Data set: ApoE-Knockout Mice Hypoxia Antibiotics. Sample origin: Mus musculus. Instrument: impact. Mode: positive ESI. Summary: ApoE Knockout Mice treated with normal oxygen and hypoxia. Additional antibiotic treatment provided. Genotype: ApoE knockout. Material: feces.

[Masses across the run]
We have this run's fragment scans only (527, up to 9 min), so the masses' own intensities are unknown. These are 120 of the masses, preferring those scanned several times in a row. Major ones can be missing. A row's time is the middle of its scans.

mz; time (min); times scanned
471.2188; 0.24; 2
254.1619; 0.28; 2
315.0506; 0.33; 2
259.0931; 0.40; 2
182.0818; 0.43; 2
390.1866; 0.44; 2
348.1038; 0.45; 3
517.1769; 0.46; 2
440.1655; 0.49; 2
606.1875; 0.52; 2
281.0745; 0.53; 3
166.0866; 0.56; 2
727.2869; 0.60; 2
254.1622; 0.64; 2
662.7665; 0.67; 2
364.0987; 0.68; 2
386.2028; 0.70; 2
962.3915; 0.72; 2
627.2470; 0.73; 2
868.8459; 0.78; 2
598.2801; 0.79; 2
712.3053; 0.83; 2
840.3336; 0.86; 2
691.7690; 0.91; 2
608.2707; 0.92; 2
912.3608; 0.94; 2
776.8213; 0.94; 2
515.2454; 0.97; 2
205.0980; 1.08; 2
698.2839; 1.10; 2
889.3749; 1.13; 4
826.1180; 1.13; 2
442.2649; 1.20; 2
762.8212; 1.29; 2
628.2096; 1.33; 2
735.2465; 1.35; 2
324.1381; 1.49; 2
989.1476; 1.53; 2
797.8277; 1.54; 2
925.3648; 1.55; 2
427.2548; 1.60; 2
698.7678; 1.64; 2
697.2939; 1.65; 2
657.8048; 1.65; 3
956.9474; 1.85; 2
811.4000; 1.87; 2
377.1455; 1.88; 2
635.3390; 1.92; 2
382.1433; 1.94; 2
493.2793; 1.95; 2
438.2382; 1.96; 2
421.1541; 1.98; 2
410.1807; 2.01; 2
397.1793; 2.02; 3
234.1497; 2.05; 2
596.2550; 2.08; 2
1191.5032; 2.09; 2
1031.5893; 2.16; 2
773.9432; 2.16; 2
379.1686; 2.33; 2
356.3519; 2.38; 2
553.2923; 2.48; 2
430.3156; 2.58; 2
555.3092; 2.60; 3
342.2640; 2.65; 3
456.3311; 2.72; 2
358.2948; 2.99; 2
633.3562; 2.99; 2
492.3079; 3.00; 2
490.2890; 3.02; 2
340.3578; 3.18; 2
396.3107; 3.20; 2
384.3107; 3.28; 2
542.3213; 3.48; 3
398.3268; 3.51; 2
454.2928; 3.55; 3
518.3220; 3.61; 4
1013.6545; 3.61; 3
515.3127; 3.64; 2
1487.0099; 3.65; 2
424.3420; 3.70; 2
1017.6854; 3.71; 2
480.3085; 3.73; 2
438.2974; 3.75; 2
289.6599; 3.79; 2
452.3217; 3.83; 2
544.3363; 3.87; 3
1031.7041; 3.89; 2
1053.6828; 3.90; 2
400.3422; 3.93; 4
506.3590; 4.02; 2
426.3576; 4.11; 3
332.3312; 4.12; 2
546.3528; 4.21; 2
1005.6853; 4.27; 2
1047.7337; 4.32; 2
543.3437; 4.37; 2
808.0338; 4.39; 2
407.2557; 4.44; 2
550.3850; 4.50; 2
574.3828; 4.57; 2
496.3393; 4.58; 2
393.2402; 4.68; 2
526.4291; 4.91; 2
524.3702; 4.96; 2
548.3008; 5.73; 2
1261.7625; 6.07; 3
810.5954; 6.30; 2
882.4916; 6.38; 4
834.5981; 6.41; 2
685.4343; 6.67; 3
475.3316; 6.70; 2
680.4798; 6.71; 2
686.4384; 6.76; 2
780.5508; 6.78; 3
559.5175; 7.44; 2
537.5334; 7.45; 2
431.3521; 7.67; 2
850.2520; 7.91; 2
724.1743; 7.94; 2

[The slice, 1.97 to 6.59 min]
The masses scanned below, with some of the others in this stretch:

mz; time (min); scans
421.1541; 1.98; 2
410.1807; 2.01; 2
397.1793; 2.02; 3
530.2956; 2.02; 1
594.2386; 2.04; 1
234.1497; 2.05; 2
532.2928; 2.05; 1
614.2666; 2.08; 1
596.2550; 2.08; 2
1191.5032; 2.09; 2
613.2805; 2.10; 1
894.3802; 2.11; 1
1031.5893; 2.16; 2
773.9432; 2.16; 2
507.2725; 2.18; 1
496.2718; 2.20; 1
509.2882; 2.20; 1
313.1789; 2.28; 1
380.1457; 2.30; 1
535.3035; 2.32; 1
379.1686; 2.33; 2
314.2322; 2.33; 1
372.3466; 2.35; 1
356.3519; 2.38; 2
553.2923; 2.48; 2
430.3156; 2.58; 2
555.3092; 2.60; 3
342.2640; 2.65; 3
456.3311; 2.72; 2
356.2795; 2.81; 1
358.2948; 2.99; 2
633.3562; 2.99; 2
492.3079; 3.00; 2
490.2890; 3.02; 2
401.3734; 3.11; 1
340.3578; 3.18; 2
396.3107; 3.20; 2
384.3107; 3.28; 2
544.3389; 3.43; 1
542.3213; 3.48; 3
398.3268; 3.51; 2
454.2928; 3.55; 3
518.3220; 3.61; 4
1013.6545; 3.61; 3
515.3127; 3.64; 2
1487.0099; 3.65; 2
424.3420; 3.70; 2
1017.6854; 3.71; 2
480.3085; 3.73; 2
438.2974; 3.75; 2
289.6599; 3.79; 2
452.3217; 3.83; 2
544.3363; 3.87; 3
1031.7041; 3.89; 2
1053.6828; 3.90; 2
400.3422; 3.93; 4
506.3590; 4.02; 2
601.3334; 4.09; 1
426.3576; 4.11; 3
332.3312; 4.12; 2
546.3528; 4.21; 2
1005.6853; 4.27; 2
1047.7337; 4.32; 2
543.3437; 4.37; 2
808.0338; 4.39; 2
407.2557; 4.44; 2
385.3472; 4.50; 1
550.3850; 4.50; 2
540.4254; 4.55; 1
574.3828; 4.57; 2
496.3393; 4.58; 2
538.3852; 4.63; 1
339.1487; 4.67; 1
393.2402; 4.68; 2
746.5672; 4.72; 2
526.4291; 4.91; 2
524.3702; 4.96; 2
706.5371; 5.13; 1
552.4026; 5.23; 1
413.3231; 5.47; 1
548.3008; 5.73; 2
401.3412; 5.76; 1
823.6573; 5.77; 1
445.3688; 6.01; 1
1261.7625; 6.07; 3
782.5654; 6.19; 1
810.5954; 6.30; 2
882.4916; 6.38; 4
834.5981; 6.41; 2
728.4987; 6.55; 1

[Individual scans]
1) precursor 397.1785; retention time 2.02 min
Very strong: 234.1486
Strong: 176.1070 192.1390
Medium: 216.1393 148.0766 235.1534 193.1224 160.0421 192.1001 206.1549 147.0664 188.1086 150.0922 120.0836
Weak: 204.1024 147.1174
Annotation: C19H29N2O5S+; most likely C19H28N2O5S as [M+H]+. No structure assigned.
Assigned peaks:
  234.1486 C14H20NO2+
  204.1024 C12H14NO2+
  193.1224 C12H17O2+
  192.1390 C12H18NO+
  176.1070 C11H14NO+
  160.0421 C6H10NO2S+
  147.1174 C11H15+
  120.0836 C5H14NS+

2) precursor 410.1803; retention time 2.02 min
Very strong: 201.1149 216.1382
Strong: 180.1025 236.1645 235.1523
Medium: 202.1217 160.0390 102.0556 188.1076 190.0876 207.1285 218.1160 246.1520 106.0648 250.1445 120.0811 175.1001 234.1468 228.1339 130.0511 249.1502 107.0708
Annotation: Best ion formula, uncertain: C20H28NO8+. This scan alone may not settle the call.
Assigned peaks:
  250.1445 C14H20NO3+
  236.1645 C14H22NO2+
  235.1523 C11H23O5+
  218.1160 C13H16NO2+
  216.1382 C14H18NO+
  202.1217 C13H16NO+
  201.1149 C13H15NO+•
  188.1076 C12H14NO+
  180.1025 C10H14NO2+
  160.0390 C9H6NO2+
  120.0811 C8H10N+
  107.0708 C4H11O3+
  106.0648 C7H8N+
  102.0556 C4H8NO2+

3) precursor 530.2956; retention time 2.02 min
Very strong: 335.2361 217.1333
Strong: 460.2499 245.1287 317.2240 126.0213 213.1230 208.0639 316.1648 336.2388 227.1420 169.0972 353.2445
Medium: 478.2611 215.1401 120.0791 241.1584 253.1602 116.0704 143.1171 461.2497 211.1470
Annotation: Tentatively CC(NC(=O)C(N)C(C)C)C(=O)N1CCCC1C(=O)NC(Cc1ccccc1)C(=O)N1CCCC1C(=O)O or a related isomer (C27H39N5O6, [M+H]+). Likely class: Polypeptides.
Assigned peaks:
  461.2497 C24H35N3O6+•
  353.2445 C19H33N2O4+
  335.2361 C24H31O+
  317.2240 C24H29+
  316.1648 C17H22N3O3+
  245.1287 C14H17N2O2+
  241.1584 C17H21O+
  227.1420 C16H19O+
  217.1333 C13H17N2O+
  213.1230 C10H17N2O3+
  211.1470 C16H19+
  208.0639 C13H8N2O+•
  169.0972 C8H13N2O2+
  143.1171 C7H15N2O+
  116.0704 C5H10NO2+

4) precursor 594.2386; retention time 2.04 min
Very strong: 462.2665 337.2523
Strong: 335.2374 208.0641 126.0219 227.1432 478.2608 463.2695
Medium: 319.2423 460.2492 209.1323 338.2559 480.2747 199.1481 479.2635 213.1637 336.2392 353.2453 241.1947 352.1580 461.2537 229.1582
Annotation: Best ion formula, uncertain: C26H44NO10S2+. Likely class: Steroids and steroid derivatives.
Assigned peaks:
  462.2665 C22H40NO9+
  460.2492 C23H40O7S+•
  353.2453 C24H33O2+
  337.2523 C24H33O+
  335.2374 C24H31O+
  319.2423 C24H31+
  241.1947 C18H25+
  229.1582 C16H21O+
  227.1432 C16H19O+
  213.1637 C16H21+
  209.1323 C16H17+
  208.0641 C7H14NO4S+
  199.1481 C15H19+
  126.0219 C2H8NO3S+

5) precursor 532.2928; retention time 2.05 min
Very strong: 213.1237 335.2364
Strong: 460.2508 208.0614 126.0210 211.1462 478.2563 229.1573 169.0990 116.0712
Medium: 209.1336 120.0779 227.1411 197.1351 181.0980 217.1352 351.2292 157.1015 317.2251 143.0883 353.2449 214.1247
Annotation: C26H46NO8S+; most likely C26H45NO8S as [M+H]+. No structure assigned. Likely class: Steroids and steroid derivatives.
Structure candidates for C26H45NO8S [M+H]+, most likely first:
  CC(CCC(=O)NCCS(=O)(=O)O)C1CCC2(O)C3C(O)CC4CC(O)CC(O)C4(C)C3CCC12C: 8%
  CC(CCC(=O)NCCS(=O)(=O)O)C1CCC2C3C(O)CC4C(O)C(O)CCC4(C)C3CC(O)C12C: 4%
  not listed: 88%
Assigned peaks:
  460.2508 C26H38NO4S+
  353.2449 C24H33O2+
  351.2292 C24H31O2+
  335.2364 C24H31O+
  317.2251 C24H29+
  229.1573 C16H21O+
  197.1351 C12H21S+
  157.1015 C12H13+
  143.0883 C8H15S+
  126.0210 C2H8NO3S+
  116.0712 C5H10NO2+

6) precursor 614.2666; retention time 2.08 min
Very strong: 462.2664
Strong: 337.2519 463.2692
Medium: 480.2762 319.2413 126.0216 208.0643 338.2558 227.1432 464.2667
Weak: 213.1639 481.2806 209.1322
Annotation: Best ion formula, uncertain: C26H48NO11S2+. Another ion of the same compound would help confirm this.
Assigned peaks:
  464.2667 C22H42NO7S+
  462.2664 C22H40NO9+
  337.2519 C24H33O+
  319.2413 C24H31+
  227.1432 C16H19O+
  213.1639 C16H21+
  209.1322 C16H17+
  208.0643 C7H14NO4S+
  126.0216 C2H8NO3S+

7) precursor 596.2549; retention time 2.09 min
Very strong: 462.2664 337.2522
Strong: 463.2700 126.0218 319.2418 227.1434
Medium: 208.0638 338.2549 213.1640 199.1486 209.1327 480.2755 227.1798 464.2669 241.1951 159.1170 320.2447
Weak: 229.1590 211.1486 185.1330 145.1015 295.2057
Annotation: Tentatively 3-Sulfocholyltaurine, CC(CCC(=O)NCCS(=O)(=O)O)C1CCC2C3C(O)CC4CC(OS(=O)(=O)O)CCC4(C)C3CC(O)C12C or a related isomer (C26H45NO10S2, [M+H]+).
Structure candidates for C26H45NO10S2 [M+H]+, most likely first:
  3-Sulfocholyltaurine, CC(CCC(=O)NCCS(=O)(=O)O)C1CCC2C3C(O)CC4CC(OS(=O)(=O)O)CCC4(C)C3CC(O)C12C: 40%
  CC(CCC(=O)NCCS(=O)(=O)O)C1CCC2C3C(OS(=O)(=O)O)CC4CC(O)CCC4(C)C3CC(O)C12C: 13%
  CC(CCC(=O)NCCS(=O)(=O)O)C1CCC2C3C(OS(=O)(=O)O)C(O)C4CC(O)CCC4(C)C3CCC12C: 6%
  not listed: 41%
Assigned peaks:
  464.2669 C22H42NO7S+
  462.2664 C22H40NO9+
  337.2522 C24H33O+
  319.2418 C24H31+
  295.2057 C21H27O+
  241.1951 C18H25+
  229.1590 C16H21O+
  227.1798 C17H23+
  227.1434 C16H19O+
  213.1640 C16H21+
  211.1486 C16H19+
  209.1327 C16H17+
  208.0638 C7H14NO4S+
  199.1486 C15H19+
  185.1330 C14H17+
  159.1170 C12H15+
  145.1015 C11H13+
  126.0218 C2H8NO3S+

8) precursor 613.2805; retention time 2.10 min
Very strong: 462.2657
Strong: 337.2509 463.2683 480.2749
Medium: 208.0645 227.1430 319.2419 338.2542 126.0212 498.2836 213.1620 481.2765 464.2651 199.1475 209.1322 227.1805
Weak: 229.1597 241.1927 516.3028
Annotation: Elutes with scan 7, and the two masses fit one molecule, C26H45NO10S2, as [M+H]+ there and [M+NH4]+ here. Tentatively 3-Sulfocholyltaurine, CC(CCC(=O)NCCS(=O)(=O)O)C1CCC2C3C(O)CC4CC(OS(=O)(=O)O)CCC4(C)C3CC(O)C12C or a related isomer (C26H45NO10S2, [M+NH4]+).
Structure candidates for C26H45NO10S2 [M+NH4]+, most likely first:
  3-Sulfocholyltaurine, CC(CCC(=O)NCCS(=O)(=O)O)C1CCC2C3C(O)CC4CC(OS(=O)(=O)O)CCC4(C)C3CC(O)C12C: 28%
  CC(CCC(=O)NCCS(=O)(=O)O)C1CCC2C3C(OS(=O)(=O)O)CC4CC(O)CCC4(C)C3CC(O)C12C: 14%
  CC(CCC(=O)NCCS(=O)(=O)O)C1CCC2C3C(O)CC4CC(O)CCC4(C)C3CC(OS(=O)(=O)O)C12C (in silico): 3%
  not listed: 55%
Assigned peaks:
  227.1430 C16H19O+
  208.0645 C7H14NO4S+
  199.1475 C15H19+
  126.0212 C2H8NO3S+

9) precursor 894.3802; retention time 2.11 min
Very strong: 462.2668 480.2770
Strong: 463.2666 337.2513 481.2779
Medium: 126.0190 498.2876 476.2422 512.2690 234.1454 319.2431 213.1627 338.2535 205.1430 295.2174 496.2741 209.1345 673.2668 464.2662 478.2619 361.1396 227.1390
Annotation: By mass alone: 126.0190 C5H4NO3+. No confident formula. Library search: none.

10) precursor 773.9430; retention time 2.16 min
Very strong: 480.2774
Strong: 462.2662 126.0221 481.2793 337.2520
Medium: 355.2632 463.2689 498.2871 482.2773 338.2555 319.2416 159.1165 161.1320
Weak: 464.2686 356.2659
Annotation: By mass alone: 161.1320 C12H17+, 159.1165 C12H15+. No confident formula. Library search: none.

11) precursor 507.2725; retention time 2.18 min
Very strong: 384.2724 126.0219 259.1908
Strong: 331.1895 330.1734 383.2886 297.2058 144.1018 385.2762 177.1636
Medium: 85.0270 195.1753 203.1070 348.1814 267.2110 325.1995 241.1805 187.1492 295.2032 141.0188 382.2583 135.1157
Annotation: C23H43N2O8S+; most likely C23H42N2O8S as [M+H]+. No structure assigned. This scan alone may not settle the call.
Assigned peaks:
  384.2724 C21H38NO5+
  383.2886 C21H39N2O4+
  382.2583 C21H36NO5+
  348.1814 C16H30NO5S+
  331.1895 C20H27O4+
  330.1734 C16H28NO4S+
  297.2058 C17H29O4+
  295.2032 C13H31N2O3S+
  267.2110 C20H27+
  259.1908 C14H27O4+
  241.1805 C14H25O3+
  203.1070 C13H15O2+
  177.1636 C13H21+
  144.1018 C7H14NO2+
  141.0188 C6H5O4+
  135.1157 C10H15+
  126.0219 C2H8NO3S+

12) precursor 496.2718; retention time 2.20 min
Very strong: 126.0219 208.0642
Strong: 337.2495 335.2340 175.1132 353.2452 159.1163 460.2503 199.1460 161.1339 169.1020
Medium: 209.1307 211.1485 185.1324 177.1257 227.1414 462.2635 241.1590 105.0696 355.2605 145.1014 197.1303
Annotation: C26H42NO6S+; most likely C26H43NO7S as [M+H-H2O]+. No structure assigned.
Structure candidates, most likely first:
  CC(CCC(=O)NCCS(=O)(=O)O)C1CCC2C3=CCC4CC(O)CCC4(C)C3=CC(O)C21C as [M+H]+ (in silico): 10%
  CC(CCC(=O)NCCS(=O)(=O)O)C1CCC2C3C(O)CC4CC(=O)CCC4(C)C3CC(O)C12C as [M+H-H2O]+: 9%
  not listed: 81%
Assigned peaks:
  460.2503 C26H38NO4S+
  355.2605 C24H35O2+
  353.2452 C24H33O2+
  241.1590 C17H21O+
  227.1414 C16H19O+
  211.1485 C16H19+
  208.0642 C7H14NO4S+
  185.1324 C14H17+
  159.1163 C12H15+
  145.1014 C11H13+
  126.0219 C2H8NO3S+
  105.0696 C8H9+

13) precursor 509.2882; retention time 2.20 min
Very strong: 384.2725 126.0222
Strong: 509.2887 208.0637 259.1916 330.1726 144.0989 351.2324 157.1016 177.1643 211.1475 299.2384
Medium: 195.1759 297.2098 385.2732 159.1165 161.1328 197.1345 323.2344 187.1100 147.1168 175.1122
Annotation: C23H45N2O8S+; most likely C23H44N2O8S as [M+H]+. No structure assigned.
Structure candidates for C23H44N2O8S [M+H]+, most likely first:
  C[N+](C)(C)CC(CC(=O)[O-])OC(=O)CCCCCCCCCCCCC(=O)NCCS(=O)(=O)O (in silico): 19%
  not listed: 81%
Assigned peaks:
  509.2887 C23H45N2O8S+ (precursor)
  384.2725 C21H38NO5+
  351.2324 C16H35N2O4S+
  330.1726 C16H28NO4S+
  323.2344 C15H35N2O3S+
  299.2384 C18H35OS+
  297.2098 C20H27NO+•
  259.1916 C17H25NO+•
  211.1475 C16H19+
  208.0637 C7H14NO4S+
  197.1345 C12H21S+
  177.1643 C13H21+
  175.1122 C12H15O+
  161.1328 C12H17+
  159.1165 C12H15+
  157.1016 C12H13+
  147.1168 C11H15+
  126.0222 C2H8NO3S+

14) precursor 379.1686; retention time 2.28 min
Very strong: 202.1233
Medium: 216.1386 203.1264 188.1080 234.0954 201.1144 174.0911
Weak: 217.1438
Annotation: C19H27N2O4S+; most likely C19H26N2O4S as [M+H]+. No structure assigned. This scan alone may not settle the call.
Assigned peaks:
  234.0954 C13H16NOS+
  216.1386 C14H18NO+
  202.1233 C13H16NO+
  174.0911 C11H12NO+

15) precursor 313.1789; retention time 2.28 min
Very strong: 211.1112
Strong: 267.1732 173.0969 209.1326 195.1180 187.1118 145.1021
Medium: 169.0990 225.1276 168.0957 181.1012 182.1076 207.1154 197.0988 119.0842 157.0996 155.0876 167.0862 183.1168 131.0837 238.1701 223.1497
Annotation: C20H25O3+; most likely C20H24O3 as [M+H]+. No structure assigned.
Structure candidates for C20H24O3 [M+H]+, most likely first:
  CCc1c(C)ccc2c1C(=O)CC1C3(C)CCCC21COC3=O: 26%
  C=C(C)c1ccc2c(c1)C(=O)CC1C(C)(C(=O)O)CCCC21C (in silico): 8%
  CCc1c(C)ccc2c1C(=O)CC1C3(C)CCCC21OCC3=O: 4%
  not listed: 62%
Assigned peaks:
  267.1732 C19H23O+
  238.1701 C18H22+•
  225.1276 C16H17O+
  211.1112 C15H15O+
  209.1326 C16H17+
  207.1154 C16H15+
  187.1118 C13H15O+
  183.1168 C14H15+
  182.1076 C14H14+•
  181.1012 C14H13+
  167.0862 C13H11+

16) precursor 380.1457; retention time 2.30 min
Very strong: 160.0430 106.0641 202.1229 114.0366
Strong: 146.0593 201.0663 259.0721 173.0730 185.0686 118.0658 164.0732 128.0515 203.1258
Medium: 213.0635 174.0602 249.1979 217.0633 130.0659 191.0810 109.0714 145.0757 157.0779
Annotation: By mass alone: 145.0757 C9H9N2+, 118.0658 C8H8N+, 106.0641 C7H8N+. No confident formula. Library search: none.

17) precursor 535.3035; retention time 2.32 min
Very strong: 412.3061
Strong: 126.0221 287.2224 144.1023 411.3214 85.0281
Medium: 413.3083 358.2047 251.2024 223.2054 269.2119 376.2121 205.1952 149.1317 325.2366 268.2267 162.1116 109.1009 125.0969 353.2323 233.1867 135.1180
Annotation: C25H47N2O8S+; most likely C25H46N2O8S as [M+H]+. No structure assigned. This scan alone may not settle the call.
Structure candidates for C25H46N2O8S [M+H]+, most likely first:
  C[N+](C)(C)CC(CC(=O)[O-])OC(=O)CCCCCCCC=CCCCCCC(=O)NCCS(=O)(=O)O (in silico): 16%
  not listed: 84%
Assigned peaks:
  412.3061 C23H42NO5+
  411.3214 C23H43N2O4+
  358.2047 C18H32NO4S+
  353.2323 C20H33O5+
  325.2366 C19H33O4+
  287.2224 C16H31O4+
  269.2119 C16H29O3+
  268.2267 C16H30NO2+
  233.1867 C11H25N2O3+
  223.2054 C15H27O+
  205.1952 C15H25+
  162.1116 C7H16NO3+
  149.1317 C11H17+
  144.1023 C7H14NO2+
  126.0221 C2H8NO3S+
  125.0969 C8H13O+
  109.1009 C8H13+
  85.0281 C4H5O2+

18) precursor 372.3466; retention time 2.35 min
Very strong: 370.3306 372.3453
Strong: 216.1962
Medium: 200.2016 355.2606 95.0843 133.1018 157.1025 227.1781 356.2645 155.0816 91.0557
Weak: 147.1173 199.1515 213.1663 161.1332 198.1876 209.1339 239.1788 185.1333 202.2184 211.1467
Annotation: Best ion formula, uncertain: C22H46NO3+.

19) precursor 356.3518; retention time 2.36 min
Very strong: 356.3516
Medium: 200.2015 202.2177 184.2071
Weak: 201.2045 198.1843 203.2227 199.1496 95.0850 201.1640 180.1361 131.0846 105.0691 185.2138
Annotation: Ion formula C22H46NO2+; adduct and structure open. This scan alone may not settle the call.

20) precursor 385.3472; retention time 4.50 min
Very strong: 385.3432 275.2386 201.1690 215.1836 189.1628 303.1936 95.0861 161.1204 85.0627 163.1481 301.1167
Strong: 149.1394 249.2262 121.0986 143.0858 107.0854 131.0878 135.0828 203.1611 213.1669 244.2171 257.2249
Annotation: Ion formula C27H45O+; adduct and structure open. This scan alone may not settle the call.

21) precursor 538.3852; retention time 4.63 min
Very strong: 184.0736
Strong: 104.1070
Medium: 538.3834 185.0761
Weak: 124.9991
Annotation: LPC 19:0, C27H56NO7P, [M+H]+; lysophosphatidylcholine by its class-specific fragments. Branching and the place of the chain on the backbone are not determined.
Assigned peaks:
  538.3834 C27H57NO7P+ (precursor)
  184.0736 C5H15NO4P+
  124.9991 C2H6O4P+
  104.1070 C5H14NO+

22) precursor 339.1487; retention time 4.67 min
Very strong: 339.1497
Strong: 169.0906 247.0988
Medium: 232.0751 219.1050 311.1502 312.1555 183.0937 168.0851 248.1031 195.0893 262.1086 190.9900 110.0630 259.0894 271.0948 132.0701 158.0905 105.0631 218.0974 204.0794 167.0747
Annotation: Best ion formula, uncertain: C23H19N2O+.

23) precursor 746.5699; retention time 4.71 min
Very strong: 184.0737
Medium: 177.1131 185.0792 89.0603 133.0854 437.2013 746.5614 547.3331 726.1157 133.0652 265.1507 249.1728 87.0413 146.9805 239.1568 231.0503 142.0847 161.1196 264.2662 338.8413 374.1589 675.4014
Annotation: Best ion formula, uncertain: C41H81NO8P+.
Assigned peaks:
  746.5614 C41H81NO8P+ (precursor)
  184.0737 C5H15NO4P+
  133.0652 C9H9O+

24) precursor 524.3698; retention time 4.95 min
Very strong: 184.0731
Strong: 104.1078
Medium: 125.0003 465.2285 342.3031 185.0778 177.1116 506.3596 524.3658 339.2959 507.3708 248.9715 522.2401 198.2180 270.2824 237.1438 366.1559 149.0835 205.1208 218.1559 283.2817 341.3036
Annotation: lysophosphatidylcholine; LPC 18:0; C26H54NO7P; [M+H]+. Branching and the place of the chain on the backbone are not determined.
Assigned peaks:
  524.3658 C26H55NO7P+ (precursor)
  506.3596 C26H53NO6P+
  341.3036 C21H41O3+
  205.1208 C13H17O2+
  184.0731 C5H15NO4P+
  125.0003 C2H6O4P+
  104.1078 C5H14NO+

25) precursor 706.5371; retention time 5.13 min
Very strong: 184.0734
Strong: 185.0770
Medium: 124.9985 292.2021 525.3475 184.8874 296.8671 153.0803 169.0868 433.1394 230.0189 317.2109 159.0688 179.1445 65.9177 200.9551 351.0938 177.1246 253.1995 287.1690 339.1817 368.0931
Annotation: [M+H]+ of PC 30:0, C38H76NO8P (rule-based lipid annotation). Only the total of carbons and double bonds is known.
Assigned peaks:
  317.2109 C20H29O3+
  292.2021 C14H31NO3P+
  184.0734 C5H15NO4P+

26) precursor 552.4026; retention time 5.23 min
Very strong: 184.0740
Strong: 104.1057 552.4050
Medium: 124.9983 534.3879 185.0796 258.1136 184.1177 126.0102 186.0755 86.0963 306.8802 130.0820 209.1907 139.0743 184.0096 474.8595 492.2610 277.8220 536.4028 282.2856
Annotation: [M+H]+ of LPC 20:0, C28H58NO7P (rule-based lipid annotation). The spectrum gives chain length, not branching or attachment site.
Assigned peaks:
  552.4050 C28H59NO7P+ (precursor)
  534.3879 C28H57NO6P+
  209.1907 C14H25O+
  184.0740 C5H15NO4P+
  139.0743 C8H11O2+
  86.0963 C5H12N+

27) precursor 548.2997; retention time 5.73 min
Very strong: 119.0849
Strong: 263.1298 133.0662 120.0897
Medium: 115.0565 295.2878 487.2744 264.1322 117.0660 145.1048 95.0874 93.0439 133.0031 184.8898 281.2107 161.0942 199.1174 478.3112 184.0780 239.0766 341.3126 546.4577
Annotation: By mass alone: 119.0849 C9H11+, 93.0439 C5H5N2+. No confident formula. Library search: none.

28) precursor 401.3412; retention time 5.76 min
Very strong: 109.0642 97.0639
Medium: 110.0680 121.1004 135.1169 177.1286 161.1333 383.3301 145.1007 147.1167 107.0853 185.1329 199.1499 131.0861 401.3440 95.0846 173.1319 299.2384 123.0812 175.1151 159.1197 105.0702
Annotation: C27H45O2+; most likely C27H44O2 as [M+H]+. No structure assigned. Likely class: Steroids and steroid derivatives. This scan alone may not settle the call.
Structure candidates for C27H44O2 [M+H]+, most likely first:
  CC(C)CC(O)CC(C)C1CCC2C3CCC4=CC(=O)CCC4(C)C3CCC12C: 23%
  CC(C)CCC(O)C(C)C1CCC2C3CCC4=CC(=O)CCC4(C)C3CCC12C: 14%
  CC(CCCC(C)(C)O)C1CCC2C3CC=C4CC(=O)CCC4(C)C3CCC12C: 5%
  CC(CO)CCCC(C)C1CCC2C3CC=C4CC(=O)CCC4(C)C3CCC12C (in silico): 3%
  not listed: 55%
Assigned peaks:
  401.3440 C27H45O2+ (precursor)
  383.3301 C27H43O+
  185.1329 C14H17+
  173.1319 C13H17+
  147.1167 C11H15+
  145.1007 C11H13+
  135.1169 C10H15+
  131.0861 C10H11+
  123.0812 C8H11O+
  121.1004 C9H13+
  109.0642 C7H9O+
  107.0853 C8H11+
  105.0702 C8H9+
  97.0639 C6H9O+
  95.0846 C7H11+

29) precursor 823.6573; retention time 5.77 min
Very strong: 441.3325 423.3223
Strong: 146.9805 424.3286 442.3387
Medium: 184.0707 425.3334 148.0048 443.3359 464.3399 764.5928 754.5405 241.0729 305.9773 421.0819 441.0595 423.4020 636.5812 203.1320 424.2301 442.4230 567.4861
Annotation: Comes out with scan 28, and together they fit one molecule, C27H44O2, as [M+H]+ there and [2M+Na]+ here. The ion is then C54H88NaO4+.
Assigned peaks:
  441.3325 C27H46NaO3+
  423.3223 C27H44NaO2+

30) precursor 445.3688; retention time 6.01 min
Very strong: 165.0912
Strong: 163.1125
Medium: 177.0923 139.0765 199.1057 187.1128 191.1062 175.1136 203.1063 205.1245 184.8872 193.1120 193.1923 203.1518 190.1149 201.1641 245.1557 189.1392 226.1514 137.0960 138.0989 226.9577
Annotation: C29H49O3+; most likely C29H48O3 as [M+H]+. No structure assigned. This scan alone may not settle the call.
Assigned peaks:
  203.1063 C13H15O2+
  201.1641 C15H21+
  191.1062 C12H15O2+
  165.0912 C10H13O2+
  137.0960 C9H13O+

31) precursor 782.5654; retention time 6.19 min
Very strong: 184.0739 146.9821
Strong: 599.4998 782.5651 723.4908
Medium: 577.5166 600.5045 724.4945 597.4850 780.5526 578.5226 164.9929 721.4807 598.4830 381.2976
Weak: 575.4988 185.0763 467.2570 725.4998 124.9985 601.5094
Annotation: Ion formula C42H82NNaO8P+; adduct and structure open. Likely class: Glycerophospholipids.
Assigned peaks:
  782.5651 C42H82NNaO8P+ (precursor)
  723.4908 C39H73NaO8P+
  575.4988 C35H68NaO4+
  164.9929 C2H7NaO5P+
  146.9821 C2H5NaO4P+

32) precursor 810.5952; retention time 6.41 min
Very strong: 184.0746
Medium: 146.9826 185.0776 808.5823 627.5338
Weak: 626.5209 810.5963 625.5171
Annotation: C46H85NO8P+; most likely C46H84NO8P as [M+H]+. No structure assigned.
Assigned peaks:
  810.5963 C46H85NO8P+ (precursor)
  627.5338 C41H71O4+
  184.0746 C12H10NO+

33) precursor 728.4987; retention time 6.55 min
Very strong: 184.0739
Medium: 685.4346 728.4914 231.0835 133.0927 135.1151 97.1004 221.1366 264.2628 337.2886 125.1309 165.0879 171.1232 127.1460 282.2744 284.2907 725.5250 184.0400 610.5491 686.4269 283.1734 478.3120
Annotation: By mass alone: 171.1232 C7H15N4O+, 97.1004 C7H13+. No confident formula. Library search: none.

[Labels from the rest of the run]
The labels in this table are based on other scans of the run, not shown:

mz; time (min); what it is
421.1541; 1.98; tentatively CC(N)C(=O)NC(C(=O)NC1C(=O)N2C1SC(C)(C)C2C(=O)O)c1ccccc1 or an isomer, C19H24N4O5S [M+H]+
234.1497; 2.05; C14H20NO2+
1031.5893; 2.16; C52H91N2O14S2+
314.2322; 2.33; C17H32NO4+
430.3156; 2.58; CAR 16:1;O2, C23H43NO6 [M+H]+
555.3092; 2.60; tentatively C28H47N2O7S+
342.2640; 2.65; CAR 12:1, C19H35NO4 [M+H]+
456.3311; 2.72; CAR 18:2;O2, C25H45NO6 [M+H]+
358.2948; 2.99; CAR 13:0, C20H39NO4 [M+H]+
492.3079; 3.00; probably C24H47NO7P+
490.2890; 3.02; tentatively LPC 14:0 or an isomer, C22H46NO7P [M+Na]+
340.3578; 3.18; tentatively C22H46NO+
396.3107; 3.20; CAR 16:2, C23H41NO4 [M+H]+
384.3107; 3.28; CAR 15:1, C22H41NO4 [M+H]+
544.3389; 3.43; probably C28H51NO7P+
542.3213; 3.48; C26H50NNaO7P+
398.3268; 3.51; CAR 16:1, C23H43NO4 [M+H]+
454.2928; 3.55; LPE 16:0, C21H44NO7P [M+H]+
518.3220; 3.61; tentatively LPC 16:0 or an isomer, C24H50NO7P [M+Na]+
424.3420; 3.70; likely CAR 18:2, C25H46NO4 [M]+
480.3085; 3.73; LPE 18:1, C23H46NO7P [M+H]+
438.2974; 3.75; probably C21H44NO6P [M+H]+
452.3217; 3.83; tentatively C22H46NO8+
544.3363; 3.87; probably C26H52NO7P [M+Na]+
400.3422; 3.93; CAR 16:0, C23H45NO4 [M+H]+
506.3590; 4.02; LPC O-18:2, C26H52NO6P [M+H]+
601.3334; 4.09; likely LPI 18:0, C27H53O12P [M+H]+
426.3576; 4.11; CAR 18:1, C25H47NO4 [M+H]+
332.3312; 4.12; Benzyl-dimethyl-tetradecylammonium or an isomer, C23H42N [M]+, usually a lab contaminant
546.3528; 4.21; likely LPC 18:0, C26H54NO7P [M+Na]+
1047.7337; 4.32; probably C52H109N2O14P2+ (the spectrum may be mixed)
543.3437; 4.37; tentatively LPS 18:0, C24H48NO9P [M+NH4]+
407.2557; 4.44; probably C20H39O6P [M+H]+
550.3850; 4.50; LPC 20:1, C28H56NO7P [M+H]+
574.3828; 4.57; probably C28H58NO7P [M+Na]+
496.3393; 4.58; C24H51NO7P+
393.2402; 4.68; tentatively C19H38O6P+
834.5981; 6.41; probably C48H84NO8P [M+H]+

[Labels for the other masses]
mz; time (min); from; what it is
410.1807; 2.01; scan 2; tentatively C20H28NO8+
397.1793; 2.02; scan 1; probably C19H28N2O5S [M+H]+
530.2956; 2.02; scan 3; tentatively CC(NC(=O)C(N)C(C)C)C(=O)N1CCCC1C(=O)NC(Cc1ccccc1)C(=O)N1CCCC1C(=O)O or an isomer, C27H39N5O6 [M+H]+
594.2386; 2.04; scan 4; tentatively C26H44NO10S2+
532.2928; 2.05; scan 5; probably C26H45NO8S [M+H]+
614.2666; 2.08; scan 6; tentatively C26H48NO11S2+
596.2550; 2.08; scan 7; tentatively 3-Sulfocholyltaurine or an isomer, C26H45NO10S2 [M+H]+
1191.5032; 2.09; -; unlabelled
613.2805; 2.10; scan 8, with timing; probably [M+NH4]+ of the molecule that gives 596.2550 (tentatively 3-Sulfocholyltaurine or an isomer)
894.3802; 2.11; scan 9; unlabelled
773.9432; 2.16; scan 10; unlabelled
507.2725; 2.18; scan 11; probably C23H42N2O8S [M+H]+
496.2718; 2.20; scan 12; probably C26H43NO7S [M+H-H2O]+
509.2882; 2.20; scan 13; probably C23H44N2O8S [M+H]+
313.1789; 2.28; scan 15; probably C20H24O3 [M+H]+
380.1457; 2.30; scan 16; unlabelled
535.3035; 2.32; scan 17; probably C25H46N2O8S [M+H]+
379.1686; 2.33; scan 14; probably C19H26N2O4S [M+H]+
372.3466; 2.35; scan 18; tentatively C22H46NO3+
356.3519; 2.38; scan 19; probably C22H46NO2+
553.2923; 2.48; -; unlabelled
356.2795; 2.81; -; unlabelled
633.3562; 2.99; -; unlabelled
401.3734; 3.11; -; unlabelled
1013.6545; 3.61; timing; probably [2M+Na]+ of the molecule that gives 518.3220 (tentatively LPC 16:0 or an isomer)
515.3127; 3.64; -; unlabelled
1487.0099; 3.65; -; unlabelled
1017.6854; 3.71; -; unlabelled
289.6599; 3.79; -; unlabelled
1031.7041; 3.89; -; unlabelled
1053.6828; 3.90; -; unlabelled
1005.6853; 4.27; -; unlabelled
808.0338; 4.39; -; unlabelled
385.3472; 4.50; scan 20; probably C27H45O+
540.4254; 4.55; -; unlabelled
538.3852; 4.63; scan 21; LPC 19:0, C27H56NO7P [M+H]+
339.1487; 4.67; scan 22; tentatively C23H19N2O+
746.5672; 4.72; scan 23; tentatively C41H81NO8P+
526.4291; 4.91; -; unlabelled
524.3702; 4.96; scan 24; LPC 18:0, C26H54NO7P [M+H]+
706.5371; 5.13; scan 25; PC 30:0, C38H76NO8P [M+H]+
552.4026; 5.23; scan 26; LPC 20:0, C28H58NO7P [M+H]+
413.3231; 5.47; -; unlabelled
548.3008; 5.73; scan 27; unlabelled
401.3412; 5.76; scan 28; probably C27H44O2 [M+H]+
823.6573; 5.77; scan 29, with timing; probably [2M+Na]+ of the molecule that gives 401.3412 (C27H44O2)
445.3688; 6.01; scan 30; probably C29H48O3 [M+H]+
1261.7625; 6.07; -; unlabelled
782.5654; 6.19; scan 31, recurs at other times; C42H82NNaO8P+ (perhaps background, or a peak's tail)
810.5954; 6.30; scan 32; probably C46H84NO8P [M+H]+
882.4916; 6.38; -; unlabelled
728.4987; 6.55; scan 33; unlabelled

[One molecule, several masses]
- At 2.08 min, 2 masses probably come from one molecule, tentatively 3-Sulfocholyltaurine or an isomer (C26H45NO10S2): 596.2550 [M+H]+ and 613.2805 [M+NH4]+.
- At 3.61 min, 2 masses probably come from one molecule, tentatively LPC 16:0 or an isomer (C24H50NO7P): 518.3220 [M+Na]+ and 1013.6545 [2M+Na]+.
- At 5.76 min, 2 masses probably come from one molecule, C27H44O2: 401.3412 [M+H]+ and 823.6573 [2M+Na]+.